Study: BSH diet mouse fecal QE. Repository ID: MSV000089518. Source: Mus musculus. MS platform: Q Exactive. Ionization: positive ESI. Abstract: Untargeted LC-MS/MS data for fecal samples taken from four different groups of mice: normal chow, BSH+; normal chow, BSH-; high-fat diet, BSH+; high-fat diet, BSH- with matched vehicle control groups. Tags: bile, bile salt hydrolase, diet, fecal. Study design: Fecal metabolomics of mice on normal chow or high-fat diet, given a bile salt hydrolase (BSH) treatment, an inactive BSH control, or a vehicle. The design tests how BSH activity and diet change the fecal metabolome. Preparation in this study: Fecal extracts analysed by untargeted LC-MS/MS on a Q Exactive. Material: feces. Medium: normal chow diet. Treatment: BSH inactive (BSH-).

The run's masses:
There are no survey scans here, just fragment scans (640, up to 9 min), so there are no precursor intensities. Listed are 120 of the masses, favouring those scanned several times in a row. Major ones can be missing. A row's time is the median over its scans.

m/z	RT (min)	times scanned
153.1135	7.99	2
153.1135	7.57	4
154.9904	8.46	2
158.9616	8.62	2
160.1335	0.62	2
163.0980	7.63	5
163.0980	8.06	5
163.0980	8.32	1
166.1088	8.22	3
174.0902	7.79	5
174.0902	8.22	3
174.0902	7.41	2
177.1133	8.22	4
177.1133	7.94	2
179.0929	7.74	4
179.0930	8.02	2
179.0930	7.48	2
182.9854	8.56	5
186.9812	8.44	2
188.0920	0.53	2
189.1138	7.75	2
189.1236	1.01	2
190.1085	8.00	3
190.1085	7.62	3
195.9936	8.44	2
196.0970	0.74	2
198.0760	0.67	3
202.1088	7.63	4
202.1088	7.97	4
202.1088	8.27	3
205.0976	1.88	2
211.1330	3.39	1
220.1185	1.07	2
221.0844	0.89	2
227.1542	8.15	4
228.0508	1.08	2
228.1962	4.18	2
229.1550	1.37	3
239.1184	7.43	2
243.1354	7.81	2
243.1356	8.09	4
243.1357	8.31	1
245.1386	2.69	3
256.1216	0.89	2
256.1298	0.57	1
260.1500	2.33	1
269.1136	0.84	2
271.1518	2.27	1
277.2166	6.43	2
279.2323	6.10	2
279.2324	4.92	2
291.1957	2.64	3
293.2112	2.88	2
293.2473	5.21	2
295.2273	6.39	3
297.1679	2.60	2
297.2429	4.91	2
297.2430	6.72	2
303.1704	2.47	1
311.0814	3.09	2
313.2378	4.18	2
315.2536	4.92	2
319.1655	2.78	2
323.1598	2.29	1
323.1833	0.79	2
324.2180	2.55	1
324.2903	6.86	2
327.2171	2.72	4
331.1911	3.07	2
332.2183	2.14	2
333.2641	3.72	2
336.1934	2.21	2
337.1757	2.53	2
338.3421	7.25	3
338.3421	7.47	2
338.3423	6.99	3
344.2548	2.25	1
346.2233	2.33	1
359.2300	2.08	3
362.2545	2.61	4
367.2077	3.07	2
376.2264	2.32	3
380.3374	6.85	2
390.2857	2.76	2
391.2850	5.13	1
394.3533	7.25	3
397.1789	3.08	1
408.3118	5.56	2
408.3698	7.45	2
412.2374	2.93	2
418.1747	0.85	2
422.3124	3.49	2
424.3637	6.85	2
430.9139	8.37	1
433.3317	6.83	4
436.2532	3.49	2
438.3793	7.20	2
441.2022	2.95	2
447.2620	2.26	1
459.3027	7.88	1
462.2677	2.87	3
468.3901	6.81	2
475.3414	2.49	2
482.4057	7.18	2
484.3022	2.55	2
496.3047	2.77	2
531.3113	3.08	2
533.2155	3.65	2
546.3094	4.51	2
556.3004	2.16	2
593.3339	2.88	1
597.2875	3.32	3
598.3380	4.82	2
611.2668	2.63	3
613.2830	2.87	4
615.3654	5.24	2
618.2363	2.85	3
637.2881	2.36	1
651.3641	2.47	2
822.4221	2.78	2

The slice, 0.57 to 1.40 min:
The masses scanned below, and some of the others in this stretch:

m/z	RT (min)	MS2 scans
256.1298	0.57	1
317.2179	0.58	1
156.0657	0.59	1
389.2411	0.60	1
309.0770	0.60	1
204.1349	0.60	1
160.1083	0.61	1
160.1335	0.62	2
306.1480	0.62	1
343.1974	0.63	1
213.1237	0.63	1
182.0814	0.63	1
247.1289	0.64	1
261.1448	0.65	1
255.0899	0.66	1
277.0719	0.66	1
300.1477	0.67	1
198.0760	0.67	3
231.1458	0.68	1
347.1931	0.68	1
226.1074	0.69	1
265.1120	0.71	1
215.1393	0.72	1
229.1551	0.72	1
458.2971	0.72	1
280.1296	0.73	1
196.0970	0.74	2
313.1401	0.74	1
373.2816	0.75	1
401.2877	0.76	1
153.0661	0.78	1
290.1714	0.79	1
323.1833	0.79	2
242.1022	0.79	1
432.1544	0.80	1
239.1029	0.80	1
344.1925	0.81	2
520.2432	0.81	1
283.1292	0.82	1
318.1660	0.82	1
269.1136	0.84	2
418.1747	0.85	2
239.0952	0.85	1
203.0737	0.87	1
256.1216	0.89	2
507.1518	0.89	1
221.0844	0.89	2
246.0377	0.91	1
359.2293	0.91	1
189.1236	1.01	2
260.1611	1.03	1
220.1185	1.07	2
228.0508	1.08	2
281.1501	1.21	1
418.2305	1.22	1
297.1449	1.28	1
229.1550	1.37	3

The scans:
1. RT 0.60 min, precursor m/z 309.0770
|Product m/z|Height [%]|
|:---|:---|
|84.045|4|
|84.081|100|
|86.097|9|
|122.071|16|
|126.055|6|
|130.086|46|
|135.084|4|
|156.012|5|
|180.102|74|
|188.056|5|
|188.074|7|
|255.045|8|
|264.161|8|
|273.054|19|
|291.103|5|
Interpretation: Fragments with one fitting formula: 130.086 C6H12NO2+, 126.055 C6H8NO2+, 122.071 C6H8N3+, 86.097 C5H12N+, 84.081 C5H10N+. Commonly read as 84.081 (lysine or pipecolate immonium), though other structures fit. No formula scored well. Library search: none.

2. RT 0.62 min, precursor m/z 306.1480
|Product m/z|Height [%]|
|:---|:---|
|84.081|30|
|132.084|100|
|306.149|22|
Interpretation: Candidate ion formulas, none certain: C12H24N3O4S+ 0.75. Top candidate: [M+H]+ of C12H23N3O4S. Under C12H24N3O4S+: peaks explained: 132.084 C6H14NS+, 84.081 C5H10N+. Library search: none.

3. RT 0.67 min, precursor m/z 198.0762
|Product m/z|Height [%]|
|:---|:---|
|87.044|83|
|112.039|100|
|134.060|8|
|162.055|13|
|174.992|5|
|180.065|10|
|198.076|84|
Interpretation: C9H12NO4+; most likely C9H11NO4 as [M+H]+. No structure assigned. (p = 0.86).
Peak formulas, by exact mass: 198.076 C9H12NO4+ precursor | 180.065 C9H10NO3+ | 162.055 C9H8NO2+ | 134.060 C8H8NO+ | 112.039 C5H6NO2+ | 87.044 C4H7O2+

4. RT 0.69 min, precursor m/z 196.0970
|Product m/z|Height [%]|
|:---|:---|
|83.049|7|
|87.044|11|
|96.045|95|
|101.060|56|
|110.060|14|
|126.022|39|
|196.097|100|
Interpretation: Ion formula C10H14NO3+; adduct and structure open. (p = 0.98).
Peak formulas, by exact mass: 196.097 C10H14NO3+ precursor | 110.060 C6H8NO+ | 101.060 C5H9O2+ | 96.045 C5H6NO+ | 87.044 C4H7O2+ | 83.049 C5H7O+
Ranked candidates for C10H13NO3 [M+H]+: 5-(4-oxo-1-pyridinyl)pentanoic acid, O=C(O)CCCCn1ccc(=O)cc1, p=0.13 | none of these, p=0.87

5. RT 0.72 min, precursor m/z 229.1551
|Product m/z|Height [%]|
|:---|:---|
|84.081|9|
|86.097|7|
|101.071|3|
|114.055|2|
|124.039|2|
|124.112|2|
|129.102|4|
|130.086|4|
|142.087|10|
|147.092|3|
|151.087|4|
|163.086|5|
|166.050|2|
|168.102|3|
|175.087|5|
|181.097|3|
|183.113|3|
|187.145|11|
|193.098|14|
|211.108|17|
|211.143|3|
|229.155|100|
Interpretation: Ion formula C11H21N2O3+; adduct and structure open. (p = 0.94).
Peak formulas, by exact mass: 229.155 C11H21N2O3+ precursor | 187.145 C9H19N2O2+ | 183.113 C9H15N2O2+ | 181.097 C9H13N2O2+ | 168.102 C9H14NO2+ | 163.086 C9H11N2O+ | 151.087 C8H11N2O+ | 147.092 C9H11N2+ | 142.087 C7H12NO2+ | 130.086 C6H12NO2+ | 129.102 C6H13N2O+ | 124.112 C8H14N+ | 124.039 C6H6NO2+ | 114.055 C5H8NO2+ | 101.071 C4H9N2O+ | 86.097 C5H12N+ | 84.081 C5H10N+

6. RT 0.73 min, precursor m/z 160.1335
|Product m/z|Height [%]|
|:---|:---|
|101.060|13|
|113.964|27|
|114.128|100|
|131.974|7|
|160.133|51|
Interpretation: Ion formula C8H18NO2+; adduct and structure open. (p = 1.00). Likely class: Carboxylic acids and derivatives.
Peak formulas, by exact mass: 160.133 C8H18NO2+ precursor | 114.128 C7H16N+ | 101.060 C5H9O2+

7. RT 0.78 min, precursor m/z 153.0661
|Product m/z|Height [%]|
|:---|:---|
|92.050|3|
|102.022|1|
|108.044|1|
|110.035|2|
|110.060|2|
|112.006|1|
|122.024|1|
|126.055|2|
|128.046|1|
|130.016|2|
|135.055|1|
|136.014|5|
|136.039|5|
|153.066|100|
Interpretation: [M+H]+ of C7H8N2O2, probably N1-Methyl-2-pyridone-5-carboxamide, Cn1cc(C(N)=O)ccc1=O. (p = 0.88). Likely class: Pyridines and derivatives.
Peak formulas, by exact mass: 153.066 C7H9N2O2+ precursor | 136.039 C7H6NO2+ | 135.055 C7H7N2O+ | 126.055 C6H8NO2+ | 122.024 C6H4NO2+ | 110.060 C6H8NO+ | 108.044 C6H6NO+ | 92.050 C6H6N+
Ranked candidates for C7H8N2O2 [M+H]+: N1-Methyl-2-pyridone-5-carboxamide, Cn1cc(C(N)=O)ccc1=O, p=0.88 | N1-Methyl-4-pyridone-3-carboxamide, Cn1ccc(=O)c(C(N)=O)c1, p=0.05 | none of these, p=0.07

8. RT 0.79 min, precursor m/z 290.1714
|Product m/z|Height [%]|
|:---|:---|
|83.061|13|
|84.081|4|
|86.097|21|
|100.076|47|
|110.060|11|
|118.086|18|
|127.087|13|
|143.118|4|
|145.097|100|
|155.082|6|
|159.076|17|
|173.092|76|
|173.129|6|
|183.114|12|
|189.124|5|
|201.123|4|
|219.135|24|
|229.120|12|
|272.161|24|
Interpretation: C12H24N3O5+; most likely C12H23N3O5 as [M+H]+. No structure assigned. (p = 1.00).
Peak formulas, by exact mass: 272.161 C12H22N3O4+ | 219.135 C9H19N2O4+ | 201.123 C9H17N2O3+ | 189.124 C8H17N2O3+ | 183.114 C9H15N2O2+ | 173.129 C8H17N2O2+ | 173.092 C7H13N2O3+ | 159.076 C6H11N2O3+ | 155.082 C7H11N2O2+ | 145.097 C6H13N2O2+ | 143.118 C7H15N2O+ | 127.087 C6H11N2O+ | 118.086 C5H12NO2+ | 110.060 C6H8NO+ | 100.076 C5H10NO+ | 86.097 C5H12N+ | 84.081 C5H10N+ | 83.061 C4H7N2+

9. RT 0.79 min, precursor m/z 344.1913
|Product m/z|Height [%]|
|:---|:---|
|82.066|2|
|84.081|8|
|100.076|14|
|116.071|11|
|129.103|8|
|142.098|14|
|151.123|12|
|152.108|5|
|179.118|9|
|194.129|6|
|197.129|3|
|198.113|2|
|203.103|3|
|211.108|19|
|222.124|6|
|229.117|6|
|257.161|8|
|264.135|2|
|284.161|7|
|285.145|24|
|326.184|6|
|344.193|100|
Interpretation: Fragments with one fitting formula: 152.108 C9H14NO+, 151.123 C9H15N2+, 142.098 C6H12N3O+, 129.103 C6H13N2O+, 116.071 C5H10NO2+, 100.076 C5H10NO+, 84.081 C5H10N+, 82.066 C5H8N+. Commonly read as 84.081 (lysine or pipecolate immonium), though other structures fit. No formula scored well. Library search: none.

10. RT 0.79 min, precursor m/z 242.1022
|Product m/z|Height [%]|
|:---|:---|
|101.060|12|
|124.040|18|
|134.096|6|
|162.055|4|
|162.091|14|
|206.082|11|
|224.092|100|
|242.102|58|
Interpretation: C11H16NO5+; most likely C11H15NO5 as [M+H]+. No structure assigned. (p = 0.93).
Peak formulas, by exact mass: 242.102 C11H16NO5+ precursor | 224.092 C11H14NO4+ | 206.082 C11H12NO3+ | 162.091 C10H12NO+ | 162.055 C9H8NO2+ | 134.096 C9H12N+ | 124.040 C6H6NO2+ | 101.060 C5H9O2+

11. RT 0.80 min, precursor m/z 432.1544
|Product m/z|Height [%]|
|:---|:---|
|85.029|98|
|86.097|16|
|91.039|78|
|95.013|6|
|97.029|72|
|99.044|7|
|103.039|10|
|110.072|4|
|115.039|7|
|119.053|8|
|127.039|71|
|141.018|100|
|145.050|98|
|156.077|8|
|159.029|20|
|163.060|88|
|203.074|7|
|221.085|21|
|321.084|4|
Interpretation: C15H30NO11S+; most likely C15H26O11S as [M+NH4]+. No structure assigned. (p = 0.97). Likely class: Organooxygen compounds.
Peak formulas, by exact mass: 221.085 C9H17O4S+ | 203.074 C9H15O3S+ | 163.060 C6H11O5+ | 159.029 C6H7O5+ | 145.050 C6H9O4+ | 141.018 C6H5O4+ | 127.039 C6H7O3+ | 119.053 C5H11OS+ | 115.039 C5H7O3+ | 103.039 C4H7O3+ | 99.044 C5H7O2+ | 97.029 C5H5O2+ | 95.013 C5H3O2+ | 91.039 C3H7O3+ | 85.029 C4H5O2+

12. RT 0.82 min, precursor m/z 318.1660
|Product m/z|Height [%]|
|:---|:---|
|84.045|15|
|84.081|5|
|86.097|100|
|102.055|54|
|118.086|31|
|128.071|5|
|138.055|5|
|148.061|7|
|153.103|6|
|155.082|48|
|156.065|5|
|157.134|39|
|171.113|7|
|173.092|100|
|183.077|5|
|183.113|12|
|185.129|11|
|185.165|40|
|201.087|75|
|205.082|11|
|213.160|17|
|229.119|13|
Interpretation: C13H24N3O6+; most likely C13H23N3O6 as [M+H]+. No structure assigned. (p = 0.99).
Peak formulas, by exact mass: 229.119 C10H17N2O4+ | 213.160 C11H21N2O2+ | 205.082 C7H13N2O5+ | 201.087 C8H13N2O4+ | 185.165 C10H21N2O+ | 185.129 C9H17N2O2+ | 183.113 C9H15N2O2+ | 183.077 C8H11N2O3+ | 173.092 C7H13N2O3+ | 171.113 C8H15N2O2+ | 157.134 C8H17N2O+ | 156.065 C7H10NO3+ | 155.082 C7H11N2O2+ | 153.103 C8H13N2O+ | 148.061 C5H10NO4+ | 138.055 C7H8NO2+ | 128.071 C6H10NO2+ | 118.086 C5H12NO2+ | 102.055 C4H8NO2+ | 86.097 C5H12N+ | 84.081 C5H10N+ | 84.045 C4H6NO+
Ranked candidates for C13H23N3O6 [M+H]+: Ala-Glu-Val, CC(N)C(=O)NC(CCC(=O)O)C(=O)NC(C(=O)O)C(C)C, p=0.32 | none of these, p=0.68

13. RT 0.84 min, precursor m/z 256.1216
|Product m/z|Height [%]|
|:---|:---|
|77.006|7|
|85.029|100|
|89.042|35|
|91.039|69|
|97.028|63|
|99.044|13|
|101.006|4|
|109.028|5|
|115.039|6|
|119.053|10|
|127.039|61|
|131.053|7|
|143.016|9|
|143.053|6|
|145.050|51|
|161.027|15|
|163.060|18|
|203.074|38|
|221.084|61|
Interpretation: [M+NH4]+ of C9H18O5S; best candidate, uncertain: IPTG, CC(C)SC1OC(CO)C(O)C(O)C1O. (p = 0.59). Likely class: Organooxygen compounds.
Peak formulas, by exact mass: 221.084 C9H17O4S+ | 203.074 C9H15O3S+ | 163.060 C6H11O5+ | 161.027 C6H9O3S+ | 145.050 C6H9O4+ | 143.053 C7H11OS+ | 143.016 C6H7O2S+ | 131.053 C6H11OS+ | 127.039 C6H7O3+ | 119.053 C5H11OS+ | 115.039 C5H7O3+ | 109.028 C6H5O2+ | 101.006 C4H5OS+ | 99.044 C5H7O2+ | 97.028 C5H5O2+ | 91.039 C3H7O3+ | 89.042 C4H9S+ | 85.029 C4H5O2+ | 77.006 C2H5OS+
Ranked candidates for C9H18O5S [M+NH4]+: IPTG, CC(C)SC1OC(CO)C(O)C(O)C1O, p=0.59 | 2-(hydroxymethyl)-6-propylsulfanyloxane-3,4,5-triol, CCCSC1OC(CO)C(O)C(O)C1O, p=0.11 | CC(C)SC1OC(C(O)CO)C(O)C1O, p=0.04 | CCCSC1OC(C(O)CO)C(O)C1O, p=0.03 | none of these, p=0.23

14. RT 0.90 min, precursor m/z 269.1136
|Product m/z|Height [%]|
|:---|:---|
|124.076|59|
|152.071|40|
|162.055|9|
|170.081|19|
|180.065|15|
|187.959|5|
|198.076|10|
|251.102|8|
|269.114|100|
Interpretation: Ion formula C12H17N2O5+; adduct and structure open. (p = 0.99). Likely class: Carboxylic acids and derivatives.
Peak formulas, by exact mass: 269.114 C12H17N2O5+ precursor | 251.102 C12H15N2O4+ | 198.076 C9H12NO4+ | 180.065 C9H10NO3+ | 170.081 C8H12NO3+ | 162.055 C9H8NO2+ | 152.071 C8H10NO2+ | 124.076 C7H10NO+

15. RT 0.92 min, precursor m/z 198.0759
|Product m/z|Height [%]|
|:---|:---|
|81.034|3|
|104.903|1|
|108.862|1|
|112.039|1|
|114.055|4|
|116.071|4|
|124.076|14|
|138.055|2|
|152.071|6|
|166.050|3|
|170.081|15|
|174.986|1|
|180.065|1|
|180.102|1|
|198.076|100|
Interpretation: Ion formula C9H12NO4+; adduct and structure open. (p = 1.00).
Peak formulas, by exact mass: 198.076 C9H12NO4+ precursor | 180.065 C9H10NO3+ | 170.081 C8H12NO3+ | 166.050 C8H8NO3+ | 152.071 C8H10NO2+ | 138.055 C7H8NO2+ | 124.076 C7H10NO+ | 116.071 C5H10NO2+ | 114.055 C5H8NO2+ | 112.039 C5H6NO2+ | 81.034 C5H5O+

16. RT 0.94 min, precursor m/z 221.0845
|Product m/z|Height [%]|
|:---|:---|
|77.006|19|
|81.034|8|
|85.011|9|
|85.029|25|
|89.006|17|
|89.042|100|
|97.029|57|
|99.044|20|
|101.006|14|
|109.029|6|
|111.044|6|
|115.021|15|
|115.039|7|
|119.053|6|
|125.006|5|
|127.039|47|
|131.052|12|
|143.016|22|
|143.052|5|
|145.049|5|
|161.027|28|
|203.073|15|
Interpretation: Elutes with scan 13, and the two masses fit one molecule, C9H18O5S, as [M+NH4]+ there and [M+H-H2O]+ here. The ion is then C9H17O4S+.
Peak formulas, by exact mass: 203.073 C9H15O3S+ | 161.027 C6H9O3S+ | 145.049 C6H9O4+ | 143.052 C7H11OS+ | 143.016 C6H7O2S+ | 131.052 C6H11OS+ | 127.039 C6H7O3+ | 125.006 C6H5OS+ | 119.053 C5H11OS+ | 115.039 C5H7O3+ | 115.021 C5H7OS+ | 111.044 C6H7O2+ | 109.029 C6H5O2+ | 101.006 C4H5OS+ | 99.044 C5H7O2+ | 97.029 C5H5O2+ | 89.042 C4H9S+ | 89.006 C3H5OS+ | 85.029 C4H5O2+ | 85.011 C4H5S+ | 81.034 C5H5O+ | 77.006 C2H5OS+

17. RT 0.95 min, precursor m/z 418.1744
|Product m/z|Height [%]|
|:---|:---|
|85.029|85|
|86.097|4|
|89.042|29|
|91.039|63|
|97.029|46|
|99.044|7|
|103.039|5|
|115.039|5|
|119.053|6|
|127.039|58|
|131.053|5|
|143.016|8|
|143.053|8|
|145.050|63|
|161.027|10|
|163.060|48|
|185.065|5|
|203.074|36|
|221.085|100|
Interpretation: C15H32NO10S+; most likely C15H28O10S as [M+NH4]+. No structure assigned. (p = 0.96). Likely class: Organooxygen compounds.
Peak formulas, by exact mass: 221.085 C9H17O4S+ | 203.074 C9H15O3S+ | 163.060 C6H11O5+ | 161.027 C6H9O3S+ | 145.050 C6H9O4+ | 143.053 C7H11OS+ | 143.016 C6H7O2S+ | 131.053 C6H11OS+ | 127.039 C6H7O3+ | 119.053 C5H11OS+ | 115.039 C5H7O3+ | 103.039 C4H7O3+ | 99.044 C5H7O2+ | 97.029 C5H5O2+ | 91.039 C3H7O3+ | 89.042 C4H9S+ | 85.029 C4H5O2+
Ranked candidates for C15H28O10S [M+NH4]+: CC(C)SC1OC(CO)C(O)C(O)C1OC1OC(CO)C(O)C(O)C1O, p=0.10 | CC(C)SC1OC(CO)C(OC2OC(CO)C(O)C(O)C2O)C(O)C1O (in silico), p=0.04 | none of these, p=0.86

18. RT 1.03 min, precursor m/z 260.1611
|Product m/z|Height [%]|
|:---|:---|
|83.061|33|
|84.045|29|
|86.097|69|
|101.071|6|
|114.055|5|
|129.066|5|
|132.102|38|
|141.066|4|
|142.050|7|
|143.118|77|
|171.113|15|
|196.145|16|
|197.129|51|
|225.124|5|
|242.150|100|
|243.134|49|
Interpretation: C11H22N3O4+; most likely C11H21N3O4 as [M+H]+. No structure assigned. (p = 0.98). Likely class: Carboxylic acids and derivatives.
Peak formulas, by exact mass: 243.134 C11H19N2O4+ | 242.150 C11H20N3O3+ | 225.124 C11H17N2O3+ | 197.129 C10H17N2O2+ | 196.145 C10H18N3O+ | 171.113 C8H15N2O2+ | 143.118 C7H15N2O+ | 142.050 C6H8NO3+ | 141.066 C6H9N2O2+ | 132.102 C6H14NO2+ | 129.066 C5H9N2O2+ | 114.055 C5H8NO2+ | 101.071 C4H9N2O+ | 86.097 C5H12N+ | 84.045 C4H6NO+ | 83.061 C4H7N2+
Ranked candidates for C11H21N3O4 [M+H]+: Gln-Ile, CCC(C)C(NC(=O)C(N)CCC(N)=O)C(=O)O, p=0.10 | Gln-Leu, CC(C)CC(NC(=O)C(N)CCC(N)=O)C(=O)O, p=0.06 | none of these, p=0.84

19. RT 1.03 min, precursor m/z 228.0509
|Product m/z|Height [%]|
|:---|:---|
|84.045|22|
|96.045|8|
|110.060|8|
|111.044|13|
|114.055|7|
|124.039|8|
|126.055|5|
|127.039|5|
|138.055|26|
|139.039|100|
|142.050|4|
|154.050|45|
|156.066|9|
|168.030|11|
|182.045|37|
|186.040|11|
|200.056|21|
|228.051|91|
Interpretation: Ion formula C9H10NO6+; adduct and structure open. (p = 0.99). Likely class: Carboxylic acids and derivatives.
Peak formulas, by exact mass: 228.051 C9H10NO6+ precursor | 200.056 C8H10NO5+ | 186.040 C7H8NO5+ | 182.045 C8H8NO4+ | 168.030 C7H6NO4+ | 156.066 C7H10NO3+ | 154.050 C7H8NO3+ | 142.050 C6H8NO3+ | 139.039 C7H7O3+ | 138.055 C7H8NO2+ | 127.039 C6H7O3+ | 126.055 C6H8NO2+ | 124.039 C6H6NO2+ | 114.055 C5H8NO2+ | 111.044 C6H7O2+ | 110.060 C6H8NO+ | 96.045 C5H6NO+ | 84.045 C4H6NO+

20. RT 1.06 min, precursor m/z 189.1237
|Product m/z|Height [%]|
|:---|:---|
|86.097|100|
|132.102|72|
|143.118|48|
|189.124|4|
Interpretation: C8H17N2O3+; most likely C8H16N2O3 as [M+H]+. No structure assigned. (p = 0.98). Likely class: Carboxylic acids and derivatives.
Peak formulas, by exact mass: 189.124 C8H17N2O3+ precursor | 143.118 C7H15N2O+ | 132.102 C6H14NO2+ | 86.097 C5H12N+
Ranked candidates for C8H16N2O3 [M+H]+: Gly-Ile, CCC(C)C(NC(=O)CN)C(=O)O, p=0.16 | Gly-Leu, CC(C)CC(NC(=O)CN)C(=O)O, p=0.12 | none of these, p=0.72

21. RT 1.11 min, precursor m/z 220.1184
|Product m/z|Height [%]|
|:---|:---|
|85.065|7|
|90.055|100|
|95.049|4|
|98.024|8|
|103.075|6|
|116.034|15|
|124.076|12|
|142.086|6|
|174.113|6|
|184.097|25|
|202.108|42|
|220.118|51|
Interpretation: Neutral formula C9H17NO5 ([M+H]+); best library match pantothenic acid, SMILES C(O)C(C)(C)C(O)C(=O)NCCC(=O)O. Isomers are not excluded. Class: Organooxygen compounds.
Peak formulas, by exact mass: 220.118 C9H18NO5+ precursor | 202.108 C9H16NO4+ | 184.097 C9H14NO3+ | 174.113 C8H16NO3+ | 142.086 C7H12NO2+ | 124.076 C7H10NO+ | 116.034 C4H6NO3+ | 103.075 C5H11O2+ | 98.024 C4H4NO2+ | 95.049 C6H7O+ | 90.055 C3H8NO2+ | 85.065 C5H9O+

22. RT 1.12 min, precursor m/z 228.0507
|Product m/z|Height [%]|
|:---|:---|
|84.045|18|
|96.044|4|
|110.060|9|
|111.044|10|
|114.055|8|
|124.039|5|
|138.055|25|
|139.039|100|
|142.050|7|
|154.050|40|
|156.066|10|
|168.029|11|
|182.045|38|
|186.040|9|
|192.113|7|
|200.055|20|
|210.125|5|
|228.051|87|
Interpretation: Ion formula C9H10NO6+; adduct and structure open. (p = 0.99).
Peak formulas, by exact mass: 228.051 C9H10NO6+ precursor | 200.055 C8H10NO5+ | 186.040 C7H8NO5+ | 182.045 C8H8NO4+ | 168.029 C7H6NO4+ | 156.066 C7H10NO3+ | 154.050 C7H8NO3+ | 142.050 C6H8NO3+ | 139.039 C7H7O3+ | 138.055 C7H8NO2+ | 124.039 C6H6NO2+ | 114.055 C5H8NO2+ | 111.044 C6H7O2+ | 110.060 C6H8NO+ | 96.044 C5H6NO+ | 84.045 C4H6NO+

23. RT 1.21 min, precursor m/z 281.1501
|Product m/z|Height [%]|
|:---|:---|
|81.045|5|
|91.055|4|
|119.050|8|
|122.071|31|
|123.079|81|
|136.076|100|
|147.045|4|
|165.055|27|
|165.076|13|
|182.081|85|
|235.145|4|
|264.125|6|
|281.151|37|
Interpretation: C14H21N2O4+; most likely C14H20N2O4 as [M+H]+. No structure assigned. (p = 0.99). Likely class: Carboxylic acids and derivatives.
Peak formulas, by exact mass: 281.151 C14H21N2O4+ precursor | 235.145 C13H19N2O2+ | 182.081 C9H12NO3+ | 165.055 C9H9O3+ | 147.045 C9H7O2+ | 136.076 C8H10NO+ | 119.050 C8H7O+ | 91.055 C7H7+ | 81.045 C4H5N2+
Ranked candidates for C14H20N2O4 [M+H]+: 2-(5-aminopentanoylamino)-3-(4-hydroxyphenyl)propanoic acid, NCCCCC(=O)NC(Cc1ccc(O)cc1)C(=O)O, p=0.07 | Val-Tyr, CC(C)C(N)C(=O)NC(Cc1ccc(O)cc1)C(=O)O, p=0.06 | none of these, p=0.87

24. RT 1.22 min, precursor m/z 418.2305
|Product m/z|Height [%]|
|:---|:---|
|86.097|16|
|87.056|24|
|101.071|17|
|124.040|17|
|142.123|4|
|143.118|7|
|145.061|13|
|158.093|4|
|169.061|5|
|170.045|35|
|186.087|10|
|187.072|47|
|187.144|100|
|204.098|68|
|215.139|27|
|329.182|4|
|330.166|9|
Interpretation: C17H32N5O7+; most likely C17H31N5O7 as [M+H]+. No structure assigned. (p = 0.97). Likely class: Polypeptides.
Peak formulas, by exact mass: 330.166 C14H24N3O6+ | 329.182 C14H25N4O5+ | 215.139 C10H19N2O3+ | 204.098 C7H14N3O4+ | 187.144 C9H19N2O2+ | 187.072 C7H11N2O4+ | 186.087 C7H12N3O3+ | 170.045 C7H8NO4+ | 169.061 C7H9N2O3+ | 158.093 C6H12N3O2+ | 145.061 C5H9N2O3+ | 143.118 C7H15N2O+ | 142.123 C8H16NO+ | 124.040 C6H6NO2+ | 101.071 C4H9N2O+ | 87.056 C3H7N2O+ | 86.097 C5H12N+
Ranked candidates for C17H31N5O7 [M+H]+: CC(C)CC(NC(=O)C(N)C(C)O)C(=O)NC(CC(N)=O)C(=O)NC(C)C(=O)O (in silico), p=0.10 | CCC(C)C(NC(=O)C(N)C(C)O)C(=O)NC(CC(N)=O)C(=O)NC(C)C(=O)O (in silico), p=0.04 | none of these, p=0.86

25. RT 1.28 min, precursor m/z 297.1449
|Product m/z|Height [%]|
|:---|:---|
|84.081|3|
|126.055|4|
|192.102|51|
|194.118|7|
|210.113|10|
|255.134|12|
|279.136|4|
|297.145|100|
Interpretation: C14H21N2O5+; most likely C14H20N2O5 as [M+H]+. No structure assigned. (p = 0.86). Likely class: Carboxylic acids and derivatives.
Peak formulas, by exact mass: 297.145 C14H21N2O5+ precursor | 255.134 C12H19N2O4+ | 210.113 C11H16NO3+ | 194.118 C11H16NO2+ | 192.102 C11H14NO2+ | 126.055 C6H8NO2+ | 84.081 C5H10N+
Ranked candidates for C14H20N2O5 [M+H]+: CC(=O)NC(CCCCn1cc(O)c(=O)cc1C)C(=O)O (in silico), p=0.10 | CC(=O)NC(CCCCn1ccc(=O)c(O)c1C)C(=O)O (in silico), p=0.05 | CC(=O)NC(CCCCNCC(=O)c1ccco1)C(=O)O (in silico), p=0.03 | none of these, p=0.82

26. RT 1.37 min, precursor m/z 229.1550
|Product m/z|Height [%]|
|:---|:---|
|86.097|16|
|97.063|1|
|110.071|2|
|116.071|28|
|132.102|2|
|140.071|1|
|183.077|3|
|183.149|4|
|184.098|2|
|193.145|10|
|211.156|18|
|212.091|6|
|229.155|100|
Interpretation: C11H21N2O3+; most likely C11H20N2O3 as [M+H]+. No structure assigned. (p = 0.95). Likely class: Carboxylic acids and derivatives.
Peak formulas, by exact mass: 229.155 C11H21N2O3+ precursor | 184.098 C9H14NO3+ | 183.149 C10H19N2O+ | 140.071 C7H10NO2+ | 132.102 C6H14NO2+ | 116.071 C5H10NO2+ | 86.097 C5H12N+
Ranked candidates for C11H20N2O3 [M+H]+: H-Ile-Pro-OH, CCC(C)C(N)C(=O)N1CCCC1C(=O)O, p=0.12 | Leucylproline, CC(C)CC(N)C(=O)N1CCCC1C(=O)O, p=0.08 | none of these, p=0.80

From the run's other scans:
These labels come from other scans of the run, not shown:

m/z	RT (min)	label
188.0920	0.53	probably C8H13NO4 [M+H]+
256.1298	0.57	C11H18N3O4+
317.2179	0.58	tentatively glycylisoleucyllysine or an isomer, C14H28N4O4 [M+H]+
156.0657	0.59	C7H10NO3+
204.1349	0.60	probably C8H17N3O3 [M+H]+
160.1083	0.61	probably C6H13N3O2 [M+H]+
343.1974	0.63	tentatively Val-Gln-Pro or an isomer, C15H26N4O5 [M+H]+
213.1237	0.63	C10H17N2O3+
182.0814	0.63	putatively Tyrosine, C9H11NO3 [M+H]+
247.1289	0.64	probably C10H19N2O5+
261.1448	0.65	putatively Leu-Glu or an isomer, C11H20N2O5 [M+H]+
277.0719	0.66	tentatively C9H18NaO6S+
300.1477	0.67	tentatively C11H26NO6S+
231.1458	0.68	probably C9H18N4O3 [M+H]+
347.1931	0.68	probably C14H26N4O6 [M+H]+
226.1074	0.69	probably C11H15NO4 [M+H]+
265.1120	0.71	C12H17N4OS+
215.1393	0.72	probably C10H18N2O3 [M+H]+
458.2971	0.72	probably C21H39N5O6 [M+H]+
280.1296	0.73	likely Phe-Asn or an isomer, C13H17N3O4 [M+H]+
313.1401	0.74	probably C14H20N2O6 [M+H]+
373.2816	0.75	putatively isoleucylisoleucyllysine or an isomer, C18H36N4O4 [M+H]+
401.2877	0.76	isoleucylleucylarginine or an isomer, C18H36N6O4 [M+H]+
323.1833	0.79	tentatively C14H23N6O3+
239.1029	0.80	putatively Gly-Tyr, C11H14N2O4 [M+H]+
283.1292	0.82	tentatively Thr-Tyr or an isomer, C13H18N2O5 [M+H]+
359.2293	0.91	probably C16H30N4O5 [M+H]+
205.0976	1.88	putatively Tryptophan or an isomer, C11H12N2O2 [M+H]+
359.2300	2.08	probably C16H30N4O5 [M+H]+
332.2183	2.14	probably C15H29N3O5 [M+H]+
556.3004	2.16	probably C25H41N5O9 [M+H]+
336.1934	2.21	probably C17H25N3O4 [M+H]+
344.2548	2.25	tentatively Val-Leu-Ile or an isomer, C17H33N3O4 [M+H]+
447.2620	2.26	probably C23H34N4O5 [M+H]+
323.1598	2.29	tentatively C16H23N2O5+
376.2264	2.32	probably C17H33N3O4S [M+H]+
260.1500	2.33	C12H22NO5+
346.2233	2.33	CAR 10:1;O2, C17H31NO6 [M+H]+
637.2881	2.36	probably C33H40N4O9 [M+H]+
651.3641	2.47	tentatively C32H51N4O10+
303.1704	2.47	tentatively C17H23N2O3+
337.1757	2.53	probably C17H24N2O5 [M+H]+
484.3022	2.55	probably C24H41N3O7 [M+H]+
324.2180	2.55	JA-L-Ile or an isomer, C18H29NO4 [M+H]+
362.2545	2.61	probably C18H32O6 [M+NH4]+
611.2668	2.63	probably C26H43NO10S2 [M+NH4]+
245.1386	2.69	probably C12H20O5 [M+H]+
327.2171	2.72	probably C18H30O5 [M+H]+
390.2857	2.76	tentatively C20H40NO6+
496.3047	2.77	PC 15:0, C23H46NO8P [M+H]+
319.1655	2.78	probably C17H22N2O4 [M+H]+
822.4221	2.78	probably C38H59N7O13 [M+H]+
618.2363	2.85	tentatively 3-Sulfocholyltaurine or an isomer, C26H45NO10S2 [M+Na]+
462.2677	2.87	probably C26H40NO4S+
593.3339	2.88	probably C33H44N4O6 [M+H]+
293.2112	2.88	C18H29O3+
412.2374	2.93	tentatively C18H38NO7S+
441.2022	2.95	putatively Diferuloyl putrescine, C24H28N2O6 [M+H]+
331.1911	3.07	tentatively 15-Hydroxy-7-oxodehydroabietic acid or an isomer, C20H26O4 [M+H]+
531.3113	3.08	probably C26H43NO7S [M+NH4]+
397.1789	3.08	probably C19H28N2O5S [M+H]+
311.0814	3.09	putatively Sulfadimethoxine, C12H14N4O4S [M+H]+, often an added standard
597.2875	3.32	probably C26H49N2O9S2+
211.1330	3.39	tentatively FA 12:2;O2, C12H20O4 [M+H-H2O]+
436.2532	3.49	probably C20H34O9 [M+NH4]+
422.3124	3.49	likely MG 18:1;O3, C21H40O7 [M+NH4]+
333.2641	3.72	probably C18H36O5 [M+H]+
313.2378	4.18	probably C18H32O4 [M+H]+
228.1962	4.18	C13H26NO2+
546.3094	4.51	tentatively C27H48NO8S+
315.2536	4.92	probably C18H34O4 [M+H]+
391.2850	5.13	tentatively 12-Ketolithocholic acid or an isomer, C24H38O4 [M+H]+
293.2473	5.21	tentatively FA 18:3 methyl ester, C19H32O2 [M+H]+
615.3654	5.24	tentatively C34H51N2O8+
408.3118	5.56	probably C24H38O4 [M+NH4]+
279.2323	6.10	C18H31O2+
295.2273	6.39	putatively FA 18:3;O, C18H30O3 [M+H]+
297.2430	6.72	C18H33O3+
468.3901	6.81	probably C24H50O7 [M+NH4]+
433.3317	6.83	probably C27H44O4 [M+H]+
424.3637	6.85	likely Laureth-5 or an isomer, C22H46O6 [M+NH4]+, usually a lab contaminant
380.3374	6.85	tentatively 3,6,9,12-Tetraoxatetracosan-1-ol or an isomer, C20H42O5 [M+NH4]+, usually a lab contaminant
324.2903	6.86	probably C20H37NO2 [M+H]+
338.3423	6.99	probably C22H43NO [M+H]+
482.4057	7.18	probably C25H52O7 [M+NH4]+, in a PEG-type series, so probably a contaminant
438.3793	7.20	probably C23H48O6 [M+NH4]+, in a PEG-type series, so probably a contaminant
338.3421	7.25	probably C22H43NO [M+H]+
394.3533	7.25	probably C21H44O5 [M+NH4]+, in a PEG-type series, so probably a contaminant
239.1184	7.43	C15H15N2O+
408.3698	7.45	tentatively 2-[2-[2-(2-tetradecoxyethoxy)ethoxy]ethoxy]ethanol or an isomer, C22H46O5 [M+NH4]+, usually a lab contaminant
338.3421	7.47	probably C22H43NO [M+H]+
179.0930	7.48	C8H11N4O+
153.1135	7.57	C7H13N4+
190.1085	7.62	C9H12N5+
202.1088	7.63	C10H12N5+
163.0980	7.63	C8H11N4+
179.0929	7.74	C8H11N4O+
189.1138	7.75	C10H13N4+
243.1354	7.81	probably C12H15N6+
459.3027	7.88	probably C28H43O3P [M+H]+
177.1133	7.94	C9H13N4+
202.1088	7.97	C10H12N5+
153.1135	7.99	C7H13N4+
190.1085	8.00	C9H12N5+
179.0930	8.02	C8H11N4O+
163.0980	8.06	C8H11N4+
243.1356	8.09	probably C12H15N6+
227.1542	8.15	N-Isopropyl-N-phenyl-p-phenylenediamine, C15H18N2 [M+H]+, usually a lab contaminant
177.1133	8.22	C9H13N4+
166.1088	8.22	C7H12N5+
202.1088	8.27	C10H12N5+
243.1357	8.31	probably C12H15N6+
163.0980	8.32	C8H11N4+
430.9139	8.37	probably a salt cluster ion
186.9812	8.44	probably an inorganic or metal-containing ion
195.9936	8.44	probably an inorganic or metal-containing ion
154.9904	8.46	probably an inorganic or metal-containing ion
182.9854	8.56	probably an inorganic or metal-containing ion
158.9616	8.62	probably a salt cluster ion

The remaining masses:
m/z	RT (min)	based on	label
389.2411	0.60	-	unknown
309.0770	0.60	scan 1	unknown
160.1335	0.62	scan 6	C8H18NO2+
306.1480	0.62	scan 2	unknown
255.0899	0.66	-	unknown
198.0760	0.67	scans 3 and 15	probably C9H11NO4 [M+H]+
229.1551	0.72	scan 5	C11H21N2O3+
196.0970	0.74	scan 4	C10H14NO3+
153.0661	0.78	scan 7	likely N1-Methyl-2-pyridone-5-carboxamide, C7H8N2O2 [M+H]+
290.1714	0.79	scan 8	probably C12H23N3O5 [M+H]+
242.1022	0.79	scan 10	probably C11H15NO5 [M+H]+
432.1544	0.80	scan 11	probably C15H26O11S [M+NH4]+
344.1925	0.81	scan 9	unknown
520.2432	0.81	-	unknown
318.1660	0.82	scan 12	probably C13H23N3O6 [M+H]+
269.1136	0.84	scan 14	C12H17N2O5+
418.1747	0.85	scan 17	probably C15H28O10S [M+NH4]+
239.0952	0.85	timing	probably [M+H]+ of the molecule that gives 256.1216 (tentatively IPTG), usually a lab contaminant
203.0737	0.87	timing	probably [M+H-2H2O]+ of the molecule that gives 256.1216 (tentatively IPTG), usually a lab contaminant
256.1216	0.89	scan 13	tentatively IPTG, C9H18O5S [M+NH4]+, usually a lab contaminant
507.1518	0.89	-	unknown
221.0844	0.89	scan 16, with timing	probably [M+H-H2O]+ of the molecule that gives 256.1216 (tentatively IPTG), usually a lab contaminant
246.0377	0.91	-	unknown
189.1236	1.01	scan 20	probably C8H16N2O3 [M+H]+
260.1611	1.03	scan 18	probably C11H21N3O4 [M+H]+
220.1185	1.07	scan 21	putatively pantothenic acid, C9H17NO5 [M+H]+
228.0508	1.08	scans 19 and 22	C9H10NO6+
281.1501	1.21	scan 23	probably C14H20N2O4 [M+H]+
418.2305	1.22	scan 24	probably C17H31N5O7 [M+H]+
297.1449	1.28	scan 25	probably C14H20N2O5 [M+H]+
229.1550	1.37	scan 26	probably C11H20N2O3 [M+H]+
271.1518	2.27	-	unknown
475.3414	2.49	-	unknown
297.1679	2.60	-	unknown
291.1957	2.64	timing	probably [M+H-2H2O]+ of the molecule that gives 327.2171 (C18H30O5)
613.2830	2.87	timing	probably [M+NH4]+ of the molecule that gives 618.2363 (tentatively 3-Sulfocholyltaurine or an isomer)
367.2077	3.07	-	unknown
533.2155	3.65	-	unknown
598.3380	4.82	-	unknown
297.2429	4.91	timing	probably [M+H-H2O]+ of the molecule that gives 315.2536 (C18H34O4)
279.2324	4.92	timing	probably [M+H-2H2O]+ of the molecule that gives 315.2536 (C18H34O4)
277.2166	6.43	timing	probably [M+H-H2O]+ of the molecule that gives 295.2273 (putatively FA 18:3;O)
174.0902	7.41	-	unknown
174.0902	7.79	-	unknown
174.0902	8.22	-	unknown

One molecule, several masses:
- At 0.89 min, 4 masses probably come from one molecule, tentatively IPTG (C9H18O5S), usually a lab contaminant: 256.1216 [M+NH4]+, 239.0952 [M+H]+, 221.0844 [M+H-H2O]+ and 203.0737 [M+H-2H2O]+.
- At 2.72 min, 2 masses probably come from one molecule, C18H30O5: 327.2171 [M+H]+ and 291.1957 [M+H-2H2O]+.
- At 2.85 min, 2 masses probably come from one molecule, tentatively 3-Sulfocholyltaurine or an isomer (C26H45NO10S2): 618.2363 [M+Na]+ and 613.2830 [M+NH4]+.
- At 4.92 min, 3 masses probably come from one molecule, C18H34O4: 315.2536 [M+H]+, 297.2429 [M+H-H2O]+ and 279.2324 [M+H-2H2O]+.
- At 6.39 min, 2 masses probably come from one molecule, putatively FA 18:3;O (C18H30O3): 295.2273 [M+H]+ and 277.2166 [M+H-H2O]+.